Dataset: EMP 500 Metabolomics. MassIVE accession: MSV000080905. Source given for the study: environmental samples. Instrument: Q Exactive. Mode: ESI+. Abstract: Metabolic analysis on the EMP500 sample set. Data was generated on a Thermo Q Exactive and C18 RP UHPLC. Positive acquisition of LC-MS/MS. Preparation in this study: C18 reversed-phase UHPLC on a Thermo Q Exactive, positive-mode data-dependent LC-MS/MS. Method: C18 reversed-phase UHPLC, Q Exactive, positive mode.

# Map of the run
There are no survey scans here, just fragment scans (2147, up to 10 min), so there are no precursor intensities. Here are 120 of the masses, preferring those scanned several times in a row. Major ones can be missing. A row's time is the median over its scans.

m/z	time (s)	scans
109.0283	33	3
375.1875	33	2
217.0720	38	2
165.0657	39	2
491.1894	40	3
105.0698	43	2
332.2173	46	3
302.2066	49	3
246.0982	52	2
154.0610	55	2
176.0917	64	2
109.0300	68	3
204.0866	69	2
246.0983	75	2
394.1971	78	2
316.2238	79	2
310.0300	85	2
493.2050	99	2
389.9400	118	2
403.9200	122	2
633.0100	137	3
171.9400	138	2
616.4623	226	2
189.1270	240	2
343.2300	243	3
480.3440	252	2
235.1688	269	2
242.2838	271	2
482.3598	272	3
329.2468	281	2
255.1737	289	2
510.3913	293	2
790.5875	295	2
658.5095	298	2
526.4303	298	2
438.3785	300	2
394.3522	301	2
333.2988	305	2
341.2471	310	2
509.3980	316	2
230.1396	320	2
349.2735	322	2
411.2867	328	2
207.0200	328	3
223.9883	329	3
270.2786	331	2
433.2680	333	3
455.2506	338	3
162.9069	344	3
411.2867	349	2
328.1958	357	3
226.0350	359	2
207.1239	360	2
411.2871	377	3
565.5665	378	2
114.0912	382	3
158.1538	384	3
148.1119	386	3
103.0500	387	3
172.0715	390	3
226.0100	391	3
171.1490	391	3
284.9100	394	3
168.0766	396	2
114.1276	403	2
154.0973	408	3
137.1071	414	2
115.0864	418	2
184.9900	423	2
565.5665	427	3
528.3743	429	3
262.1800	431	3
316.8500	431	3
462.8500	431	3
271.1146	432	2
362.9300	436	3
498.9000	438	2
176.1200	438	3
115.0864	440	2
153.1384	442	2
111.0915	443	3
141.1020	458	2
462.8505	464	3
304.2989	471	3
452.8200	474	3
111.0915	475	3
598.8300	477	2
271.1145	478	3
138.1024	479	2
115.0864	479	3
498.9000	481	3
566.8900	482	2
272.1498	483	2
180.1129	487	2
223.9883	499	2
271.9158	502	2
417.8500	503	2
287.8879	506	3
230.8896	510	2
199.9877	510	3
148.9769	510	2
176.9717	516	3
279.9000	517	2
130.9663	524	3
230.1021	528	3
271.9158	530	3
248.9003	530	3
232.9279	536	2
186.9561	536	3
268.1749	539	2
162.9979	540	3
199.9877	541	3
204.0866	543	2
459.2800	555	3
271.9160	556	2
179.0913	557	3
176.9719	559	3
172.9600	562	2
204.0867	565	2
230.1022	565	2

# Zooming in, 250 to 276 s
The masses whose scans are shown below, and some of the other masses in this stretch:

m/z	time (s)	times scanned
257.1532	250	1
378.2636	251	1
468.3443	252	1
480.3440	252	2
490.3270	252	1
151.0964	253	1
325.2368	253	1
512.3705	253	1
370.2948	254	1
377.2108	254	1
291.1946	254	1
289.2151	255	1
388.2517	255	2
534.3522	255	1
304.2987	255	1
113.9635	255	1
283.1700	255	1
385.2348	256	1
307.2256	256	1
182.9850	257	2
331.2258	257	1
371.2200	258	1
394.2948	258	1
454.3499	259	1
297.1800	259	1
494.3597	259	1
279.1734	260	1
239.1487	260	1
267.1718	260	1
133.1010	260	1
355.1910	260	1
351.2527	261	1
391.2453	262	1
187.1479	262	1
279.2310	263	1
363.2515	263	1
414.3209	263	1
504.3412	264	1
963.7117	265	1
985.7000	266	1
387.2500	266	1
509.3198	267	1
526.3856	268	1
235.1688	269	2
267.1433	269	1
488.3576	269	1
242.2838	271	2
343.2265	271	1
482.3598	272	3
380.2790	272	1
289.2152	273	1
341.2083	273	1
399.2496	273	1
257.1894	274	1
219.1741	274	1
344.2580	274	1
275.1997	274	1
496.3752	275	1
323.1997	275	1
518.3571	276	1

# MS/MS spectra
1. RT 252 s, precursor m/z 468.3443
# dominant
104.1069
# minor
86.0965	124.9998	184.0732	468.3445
Probably LPC O-15:0, C23H50NO6P, as [M+H]+.
Fragment ions: 468.3445 precursor; 184.0732 C5H15NO4P+; 124.9998 C2H6O4P+; 104.1069 C5H14NO+; 86.0965 C5H12N+

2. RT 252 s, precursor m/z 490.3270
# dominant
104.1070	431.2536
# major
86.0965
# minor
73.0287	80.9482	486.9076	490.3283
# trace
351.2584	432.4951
Comes out with scan 1, and together they fit one molecule, C23H50NO6P, as [M+H]+ there and [M+Na]+ here. Tentatively the lipid LPC O-15:0 (C23H50NO6P, [M+Na]+). This scan alone may not settle the call.
Fragment ions: 490.3283 precursor; 431.2536 C20H41NaO6P+ (C3H9N lost); 104.1070 C5H14NO+; 86.0965 C5H12N+; 73.0287 C3H5O2+

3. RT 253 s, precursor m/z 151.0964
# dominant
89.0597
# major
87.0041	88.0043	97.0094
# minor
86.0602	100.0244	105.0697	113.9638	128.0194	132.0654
[M+H]+ of C6H14O4, probably Triethylene glycol, OCCOCCOCCO. Some main peaks are unassigned, so the spectrum may be mixed.

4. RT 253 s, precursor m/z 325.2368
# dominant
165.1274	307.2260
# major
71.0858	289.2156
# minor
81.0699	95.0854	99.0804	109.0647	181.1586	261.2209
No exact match. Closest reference: FA 18:2;O ([M+H]+ 297.2424), shifted by +27.9949 (+CO). Likely C19H32O4, observed as [M+H]+. The link is tentative.
Fragment ions: 307.2260 C19H31O3+ (H2O lost); 289.2156 C19H29O2+ (2 H2O lost); 261.2209 C18H29O+ (CH2O2 + H2O lost); 181.1586 C12H21O+ (C7H12O3 lost); 165.1274 C11H17O+ (C8H16O3 lost); 109.0647 C7H9O+; 99.0804 C6H11O+; 95.0854 C7H11+; 81.0699 C6H9+; 71.0858 C5H11+

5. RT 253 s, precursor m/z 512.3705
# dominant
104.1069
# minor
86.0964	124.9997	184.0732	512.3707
The ion is C25H55NO7P+. Likely class: Glycerophospholipids.
Fragment ions: 512.3707 precursor; 184.0732 C5H15NO4P+; 124.9997 C2H6O4P+; 104.1069 C5H14NO+; 86.0964 C5H12N+

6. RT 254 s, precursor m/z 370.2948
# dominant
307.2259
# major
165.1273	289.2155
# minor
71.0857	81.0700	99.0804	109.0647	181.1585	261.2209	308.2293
C21H40NO4+; most likely C21H36O4 as [M+NH4]+. No structure assigned.
Fragment ions: 307.2259 C19H31O3+; 289.2155 C19H29O2+; 261.2209 C18H29O+; 181.1585 C12H21O+ (C9H19NO3 lost); 165.1273 C11H17O+; 109.0647 C7H9O+; 99.0804 C6H11O+; 81.0700 C6H9+; 71.0857 C5H11+

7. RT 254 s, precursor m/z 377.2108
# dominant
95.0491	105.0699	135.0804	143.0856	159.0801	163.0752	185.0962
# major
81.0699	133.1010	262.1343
Ion formula probably C25H29O3+.
Fragment ions: 262.1343 C19H18O+•; 185.0962 C13H13O+ (C12H16O2 lost); 163.0752 C10H11O2+; 159.0801 C11H11O+; 143.0856 C11H11+; 135.0804 C9H11O+; 133.1010 C10H13+; 105.0699 C8H9+; 95.0491 C6H7O+; 81.0699 C6H9+

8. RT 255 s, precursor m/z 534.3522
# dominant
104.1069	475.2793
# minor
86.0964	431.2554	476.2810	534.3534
C25H54NNaO7P+; most likely C25H54NO7P as [M+Na]+. No structure assigned. Likely class: Glycerophospholipids.
Fragment ions: 534.3534 precursor; 475.2793 C22H45NaO7P+ (C3H9N lost); 104.1069 C5H14NO+; 86.0964 C5H12N+

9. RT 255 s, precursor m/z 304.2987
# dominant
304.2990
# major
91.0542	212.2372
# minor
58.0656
[M]+ of C21H38N; probably Benzododecinium, CCCCCCCCCCCC[N+](C)(C)Cc1ccccc1 or a near isomer. Likely class: Benzene and substituted derivatives.
Fragment ions: 304.2990 precursor; 212.2372 C14H30N+ (C7H8 lost); 91.0542 C7H7+; 58.0656 C3H8N+

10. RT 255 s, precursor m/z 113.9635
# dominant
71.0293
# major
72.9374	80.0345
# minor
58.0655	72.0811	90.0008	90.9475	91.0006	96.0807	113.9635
No confident formula. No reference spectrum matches.

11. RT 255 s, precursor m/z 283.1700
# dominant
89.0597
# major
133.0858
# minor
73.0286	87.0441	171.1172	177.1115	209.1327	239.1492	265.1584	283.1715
By mass alone: 171.1172 C13H15+, 133.0858 C6H13O3+, 89.0597 C4H9O2+, 87.0441 C4H7O2+, 73.0286 C3H5O2+. No confident formula. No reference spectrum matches.

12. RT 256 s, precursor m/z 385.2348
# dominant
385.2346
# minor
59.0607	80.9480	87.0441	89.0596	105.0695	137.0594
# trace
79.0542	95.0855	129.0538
Ion formula probably C22H34NaO4+.
Fragment ions: 385.2346 precursor; 137.0594 C8H9O2+; 129.0538 C6H9O3+; 105.0695 C8H9+; 95.0855 C7H11+; 87.0441 C4H7O2+; 79.0542 C6H7+

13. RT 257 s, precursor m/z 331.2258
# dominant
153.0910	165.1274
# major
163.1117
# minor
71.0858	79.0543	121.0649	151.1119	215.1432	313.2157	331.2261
The ion is C21H31O3+.
Fragment ions: 331.2261 precursor; 313.2157 C21H29O2+ (H2O lost); 215.1432 C15H19O+ (C6H12O2 lost); 165.1274 C11H17O+ (C10H14O2 lost); 163.1117 C11H15O+ (C10H16O2 lost); 153.0910 C9H13O2+ (C12H18O lost); 151.1119 C10H15O+ (C11H16O2 lost); 121.0649 C8H9O+; 79.0543 C6H7+; 71.0858 C5H11+

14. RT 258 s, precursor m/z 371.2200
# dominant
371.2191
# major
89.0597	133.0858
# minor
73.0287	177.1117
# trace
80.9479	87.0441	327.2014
Ion formula probably C21H32NaO4+. This scan alone may not settle the call.
Ranked candidates for C21H32O4 [M+Na]+: 8% [10]-Gingerdione, CCCCCCCCCC(=O)CC(=O)CCc1ccc(O)c(OC)c1; 3% 6-hydroxy-1-(4-hydroxy-3-methoxyphenyl)tetradec-4-en-3-one, CCCCCCCCC(O)C=CC(=O)CCc1ccc(O)c(OC)c1; 89% other
Fragment ions: 371.2191 precursor; 87.0441 C4H7O2+; 73.0287 C3H5O2+

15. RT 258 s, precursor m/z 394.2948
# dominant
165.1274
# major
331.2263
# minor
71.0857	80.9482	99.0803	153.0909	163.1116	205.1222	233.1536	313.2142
C23H40NO4+; most likely C23H36O4 as [M+NH4]+. No structure assigned.
Ranked candidates for C23H36O4 [M+NH4]+: 10% CCCCCc1cc(C)c(C=CC(=O)CCCCCCCC(=O)OCC)o1 (in silico); 90% other
Fragment ions: 331.2263 C21H31O3+; 233.1536 C15H21O2+ (C8H19NO2 lost); 205.1222 C13H17O2+ (C10H23NO2 lost); 165.1274 C11H17O+; 163.1116 C11H15O+; 153.0909 C9H13O2+; 99.0803 C6H11O+; 71.0857 C5H11+

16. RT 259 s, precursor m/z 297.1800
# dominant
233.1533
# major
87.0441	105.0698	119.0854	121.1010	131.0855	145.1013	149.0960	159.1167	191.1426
Possibly a dimer of the ion at 149.0960. By mass alone: 159.1167 C12H15+, 149.0960 C10H13O+, 145.1013 C11H13+, 131.0855 C10H11+, 121.1010 C9H13+, 119.0854 C9H11+, 105.0698 C8H9+, 87.0441 C4H7O2+. No confident formula. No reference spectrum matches.

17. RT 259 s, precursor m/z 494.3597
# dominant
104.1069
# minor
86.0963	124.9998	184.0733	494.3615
Lipid LPC O-17:1 (C25H52NO6P, [M+H]+); chains and positions are not fixed.
Fragment ions: 494.3615 precursor; 184.0733 C5H15NO4P+; 124.9998 C2H6O4P+; 104.1069 C5H14NO+; 86.0963 C5H12N+

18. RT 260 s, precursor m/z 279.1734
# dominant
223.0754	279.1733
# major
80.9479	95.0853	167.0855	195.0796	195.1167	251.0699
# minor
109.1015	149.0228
The ion is C20H23O+. This scan alone may not settle the call.
Fragment ions: 279.1733 precursor; 195.1167 C15H15+ (C5H8O lost); 195.0796 C14H11O+ (C6H12 lost); 167.0855 C13H11+ (C7H12O lost); 109.1015 C8H13+ (C12H10O lost); 95.0853 C7H11+ (C13H12O lost)

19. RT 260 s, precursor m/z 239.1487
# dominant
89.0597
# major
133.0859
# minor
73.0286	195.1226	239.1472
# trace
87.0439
[M+H]+ of C10H22O6, probably pentaethylene glycol, OCCOCCOCCOCCOCCO.
Ranked candidates for C10H22O6 [M+H]+: 88% pentaethylene glycol, OCCOCCOCCOCCOCCO; 12% other
Fragment ions: 239.1472 precursor; 195.1226 C8H19O5+ (C2H4O lost); 133.0859 C6H13O3+ from *CCOCCOCCO; 89.0597 C4H9O2+ from *CCOCCO; 87.0439 C4H7O2+; 73.0286 C3H5O2+

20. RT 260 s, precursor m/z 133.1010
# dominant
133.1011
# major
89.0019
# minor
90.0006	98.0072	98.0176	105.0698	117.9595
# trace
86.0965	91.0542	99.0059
Neutral losses: C2H4 to 105.0698, C3H6 to 91.0542. By mass alone: 105.0698 C8H9+, 91.0542 C7H7+. No confident formula. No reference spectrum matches.

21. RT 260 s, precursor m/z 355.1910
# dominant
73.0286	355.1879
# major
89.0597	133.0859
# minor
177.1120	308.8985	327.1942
By mass alone: 133.0859 C6H13O3+, 89.0597 C4H9O2+, 73.0286 C3H5O2+. No confident formula. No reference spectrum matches.

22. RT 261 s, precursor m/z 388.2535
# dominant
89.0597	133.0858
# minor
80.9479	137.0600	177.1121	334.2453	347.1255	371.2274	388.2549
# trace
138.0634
[M+NH4]+ of C16H34O9, probably Octaethylene glycol, OCCOCCOCCOCCOCCOCCOCCOCCO. Likely class: Organooxygen compounds.
Ranked candidates for C16H34O9 [M+NH4]+: 87% Octaethylene glycol, OCCOCCOCCOCCOCCOCCOCCOCCO; 13% other
Fragment ions: 388.2549 precursor; 371.2274 C16H35O9+ (NH3 lost); 177.1121 C8H17O4+ from *CCOCCOCCOCCO; 137.0600 C8H9O2+; 133.0858 C6H13O3+ from *CCOCCOCCO; 89.0597 C4H9O2+ from *CCOCCO

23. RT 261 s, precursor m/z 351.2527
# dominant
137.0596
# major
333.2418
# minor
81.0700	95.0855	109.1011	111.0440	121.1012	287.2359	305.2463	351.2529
The ion is C21H35O4+.
Fragment ions: 351.2529 precursor; 333.2418 C21H33O3+ (H2O lost); 305.2463 C20H33O2+ (CH2O2 lost); 287.2359 C20H31O+ (CH2O2 + H2O lost); 137.0596 C8H9O2+; 121.1012 C9H13+; 111.0440 C6H7O2+; 109.1011 C8H13+; 95.0855 C7H11+; 81.0700 C6H9+

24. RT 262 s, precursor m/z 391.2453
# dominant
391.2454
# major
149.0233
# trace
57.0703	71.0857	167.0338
C21H36NaO5+; most likely C21H36O5 as [M+Na]+. No structure assigned. This scan alone may not settle the call.
Fragment ions: 391.2454 precursor; 167.0338 C8H7O4+; 149.0233 C8H5O3+; 71.0857 C5H11+; 57.0703 C4H9+

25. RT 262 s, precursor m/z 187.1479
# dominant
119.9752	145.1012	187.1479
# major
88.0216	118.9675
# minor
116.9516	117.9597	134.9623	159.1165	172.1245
Ion formula probably C14H19+.

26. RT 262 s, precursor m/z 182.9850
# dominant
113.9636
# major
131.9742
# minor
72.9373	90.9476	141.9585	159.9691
Likely inorganic or metal-containing ion.

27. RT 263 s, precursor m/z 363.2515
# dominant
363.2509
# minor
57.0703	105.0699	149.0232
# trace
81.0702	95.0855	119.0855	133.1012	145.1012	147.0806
Ion formula probably C22H35O4+.
Fragment ions: 363.2509 precursor; 149.0232 C8H5O3+; 147.0806 C10H11O+; 145.1012 C11H13+; 133.1012 C10H13+; 119.0855 C9H11+; 105.0699 C8H9+; 95.0855 C7H11+; 81.0702 C6H9+; 57.0703 C4H9+

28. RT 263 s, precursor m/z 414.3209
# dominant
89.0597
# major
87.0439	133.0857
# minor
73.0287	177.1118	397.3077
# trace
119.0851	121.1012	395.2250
Ion formula probably C23H44NO5+.
Ranked candidates for C23H40O5 [M+NH4]+: 17% nonoxynol 4, CCCCCCCCCc1ccc(OCCOCCOCCOCCO)cc1; 83% other
Fragment ions: 121.1012 C9H13+; 119.0851 C9H11+; 87.0439 C4H7O2+; 73.0287 C3H5O2+

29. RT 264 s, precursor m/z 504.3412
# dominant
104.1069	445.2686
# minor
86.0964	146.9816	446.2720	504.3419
The ion is C24H52NNaO6P+.
Fragment ions: 504.3419 precursor; 445.2686 C21H43NaO6P+ (C3H9N lost); 146.9816 C2H5NaO4P+; 104.1069 C5H14NO+; 86.0964 C5H12N+

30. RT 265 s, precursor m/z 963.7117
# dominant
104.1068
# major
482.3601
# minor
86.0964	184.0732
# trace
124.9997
Ion formula probably C48H105N2O12P2+. Likely class: Glycerophospholipids.
Fragment ions: 482.3601 C24H53NO6P+; 184.0732 C5H15NO4P+; 124.9997 C2H6O4P+; 104.1068 C5H14NO+; 86.0964 C5H12N+

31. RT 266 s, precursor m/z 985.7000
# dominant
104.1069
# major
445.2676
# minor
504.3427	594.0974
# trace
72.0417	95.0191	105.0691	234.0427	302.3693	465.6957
Ion formula probably C48H104N2NaO12P2+. Likely class: Glycerophospholipids.
Fragment ions: 105.0691 C8H9+; 104.1069 C5H14NO+

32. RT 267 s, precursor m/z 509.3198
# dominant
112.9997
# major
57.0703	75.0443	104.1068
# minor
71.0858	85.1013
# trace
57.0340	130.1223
By mass alone: 104.1068 C5H14NO+, 85.1013 C6H13+, 75.0443 C3H7O2+, 71.0858 C5H11+, 57.0703 C4H9+. No confident formula. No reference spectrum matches.

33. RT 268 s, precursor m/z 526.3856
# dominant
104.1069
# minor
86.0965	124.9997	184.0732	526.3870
The ion is C26H57NO7P+.
Fragment ions: 526.3870 precursor; 184.0732 C5H15NO4P+; 124.9997 C2H6O4P+; 104.1069 C5H14NO+; 86.0965 C5H12N+

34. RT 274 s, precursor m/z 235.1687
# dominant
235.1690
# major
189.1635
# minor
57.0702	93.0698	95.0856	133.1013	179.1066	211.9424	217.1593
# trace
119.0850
The ion is C15H23O2+.
Fragment ions: 235.1690 precursor; 217.1593 C15H21O+ (H2O lost); 189.1635 C14H21+ (CH2O2 lost); 179.1066 C11H15O2+ (C4H8 lost); 133.1013 C10H13+ (C5H10O2 lost); 119.0850 C9H11+ (C6H12O2 lost); 95.0856 C7H11+ (C8H12O2 lost); 93.0698 C7H9+ (C8H14O2 lost); 57.0702 C4H9+ (C11H14O2 lost)

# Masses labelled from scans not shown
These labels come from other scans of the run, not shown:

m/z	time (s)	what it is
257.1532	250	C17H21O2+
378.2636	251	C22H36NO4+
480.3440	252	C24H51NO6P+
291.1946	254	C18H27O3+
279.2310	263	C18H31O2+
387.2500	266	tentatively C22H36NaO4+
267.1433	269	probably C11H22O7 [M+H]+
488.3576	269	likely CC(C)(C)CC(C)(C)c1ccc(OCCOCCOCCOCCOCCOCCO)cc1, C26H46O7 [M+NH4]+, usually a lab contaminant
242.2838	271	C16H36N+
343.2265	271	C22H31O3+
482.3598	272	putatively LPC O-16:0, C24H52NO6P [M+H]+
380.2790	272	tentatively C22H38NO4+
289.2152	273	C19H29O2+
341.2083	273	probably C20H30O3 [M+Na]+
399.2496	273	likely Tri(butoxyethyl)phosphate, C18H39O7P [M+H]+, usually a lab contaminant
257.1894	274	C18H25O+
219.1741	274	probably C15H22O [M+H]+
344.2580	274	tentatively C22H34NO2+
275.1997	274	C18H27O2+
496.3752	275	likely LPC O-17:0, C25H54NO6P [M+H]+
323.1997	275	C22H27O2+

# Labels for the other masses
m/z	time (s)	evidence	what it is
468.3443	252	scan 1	likely LPC O-15:0, C23H50NO6P [M+H]+
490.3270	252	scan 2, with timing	probably [M+Na]+ of the molecule that gives 468.3443 (likely LPC O-15:0)
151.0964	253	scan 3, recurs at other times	likely Triethylene glycol, C6H14O4 [M+H]+ (the spectrum may be mixed), usually a lab contaminant (perhaps background, or a peak's tail)
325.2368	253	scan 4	probably C19H32O4 [M+H]+
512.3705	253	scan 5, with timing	probably [M+H]+ of the molecule that gives 534.3522 (C25H54NO7P)
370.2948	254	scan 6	probably C21H36O4 [M+NH4]+
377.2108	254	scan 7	tentatively C25H29O3+
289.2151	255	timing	probably [M+H-2H2O]+ of the molecule that gives 325.2368 (C19H32O4)
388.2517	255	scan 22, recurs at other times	likely Octaethylene glycol, C16H34O9 [M+NH4]+, usually a lab contaminant (perhaps background, or a peak's tail)
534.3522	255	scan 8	probably C25H54NO7P [M+Na]+
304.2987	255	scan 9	likely Benzododecinium or an isomer, C21H38N [M]+, usually a lab contaminant
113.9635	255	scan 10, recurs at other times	not assigned (perhaps background, or a peak's tail)
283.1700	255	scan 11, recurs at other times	not assigned (perhaps background, or a peak's tail)
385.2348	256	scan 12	tentatively C22H34NaO4+
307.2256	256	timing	probably [M+H-H2O]+ of the molecule that gives 325.2368 (C19H32O4)
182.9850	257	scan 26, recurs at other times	probably an inorganic or metal-containing ion (perhaps background, or a peak's tail)
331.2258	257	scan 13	C21H31O3+
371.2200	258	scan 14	tentatively C21H32NaO4+
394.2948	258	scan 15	probably C23H36O4 [M+NH4]+
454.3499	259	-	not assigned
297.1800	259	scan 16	not assigned
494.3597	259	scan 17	LPC O-17:1, C25H52NO6P [M+H]+
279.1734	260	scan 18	probably C20H23O+
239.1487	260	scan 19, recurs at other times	likely pentaethylene glycol, C10H22O6 [M+H]+, usually a lab contaminant (perhaps background, or a peak's tail)
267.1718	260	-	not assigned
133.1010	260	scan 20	not assigned
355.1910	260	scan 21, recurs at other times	not assigned (perhaps background, or a peak's tail)
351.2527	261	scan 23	C21H35O4+
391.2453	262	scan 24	probably C21H36O5 [M+Na]+
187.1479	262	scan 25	tentatively C14H19+
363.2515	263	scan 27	tentatively C22H35O4+
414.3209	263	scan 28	tentatively C23H44NO5+
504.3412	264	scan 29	C24H52NNaO6P+
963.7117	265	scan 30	tentatively C48H105N2O12P2+
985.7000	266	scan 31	tentatively C48H104N2NaO12P2+
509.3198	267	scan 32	not assigned
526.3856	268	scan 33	C26H57NO7P+
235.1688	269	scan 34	C15H23O2+
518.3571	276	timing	probably [M+Na]+ of the molecule that gives 496.3752 (likely LPC O-17:0)

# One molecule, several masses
- At 252 s, 2 masses probably come from one molecule, likely LPC O-15:0 (C23H50NO6P): 468.3443 [M+H]+ and 490.3270 [M+Na]+.
- At 253 s, 3 masses probably come from one molecule, C19H32O4: 325.2368 [M+H]+, 307.2256 [M+H-H2O]+ and 289.2151 [M+H-2H2O]+.
- At 255 s, 2 masses probably come from one molecule, C25H54NO7P: 534.3522 [M+Na]+ and 512.3705 [M+H]+.
- At 275 s, 2 masses probably come from one molecule, likely LPC O-17:0 (C25H54NO6P): 496.3752 [M+H]+ and 518.3571 [M+Na]+.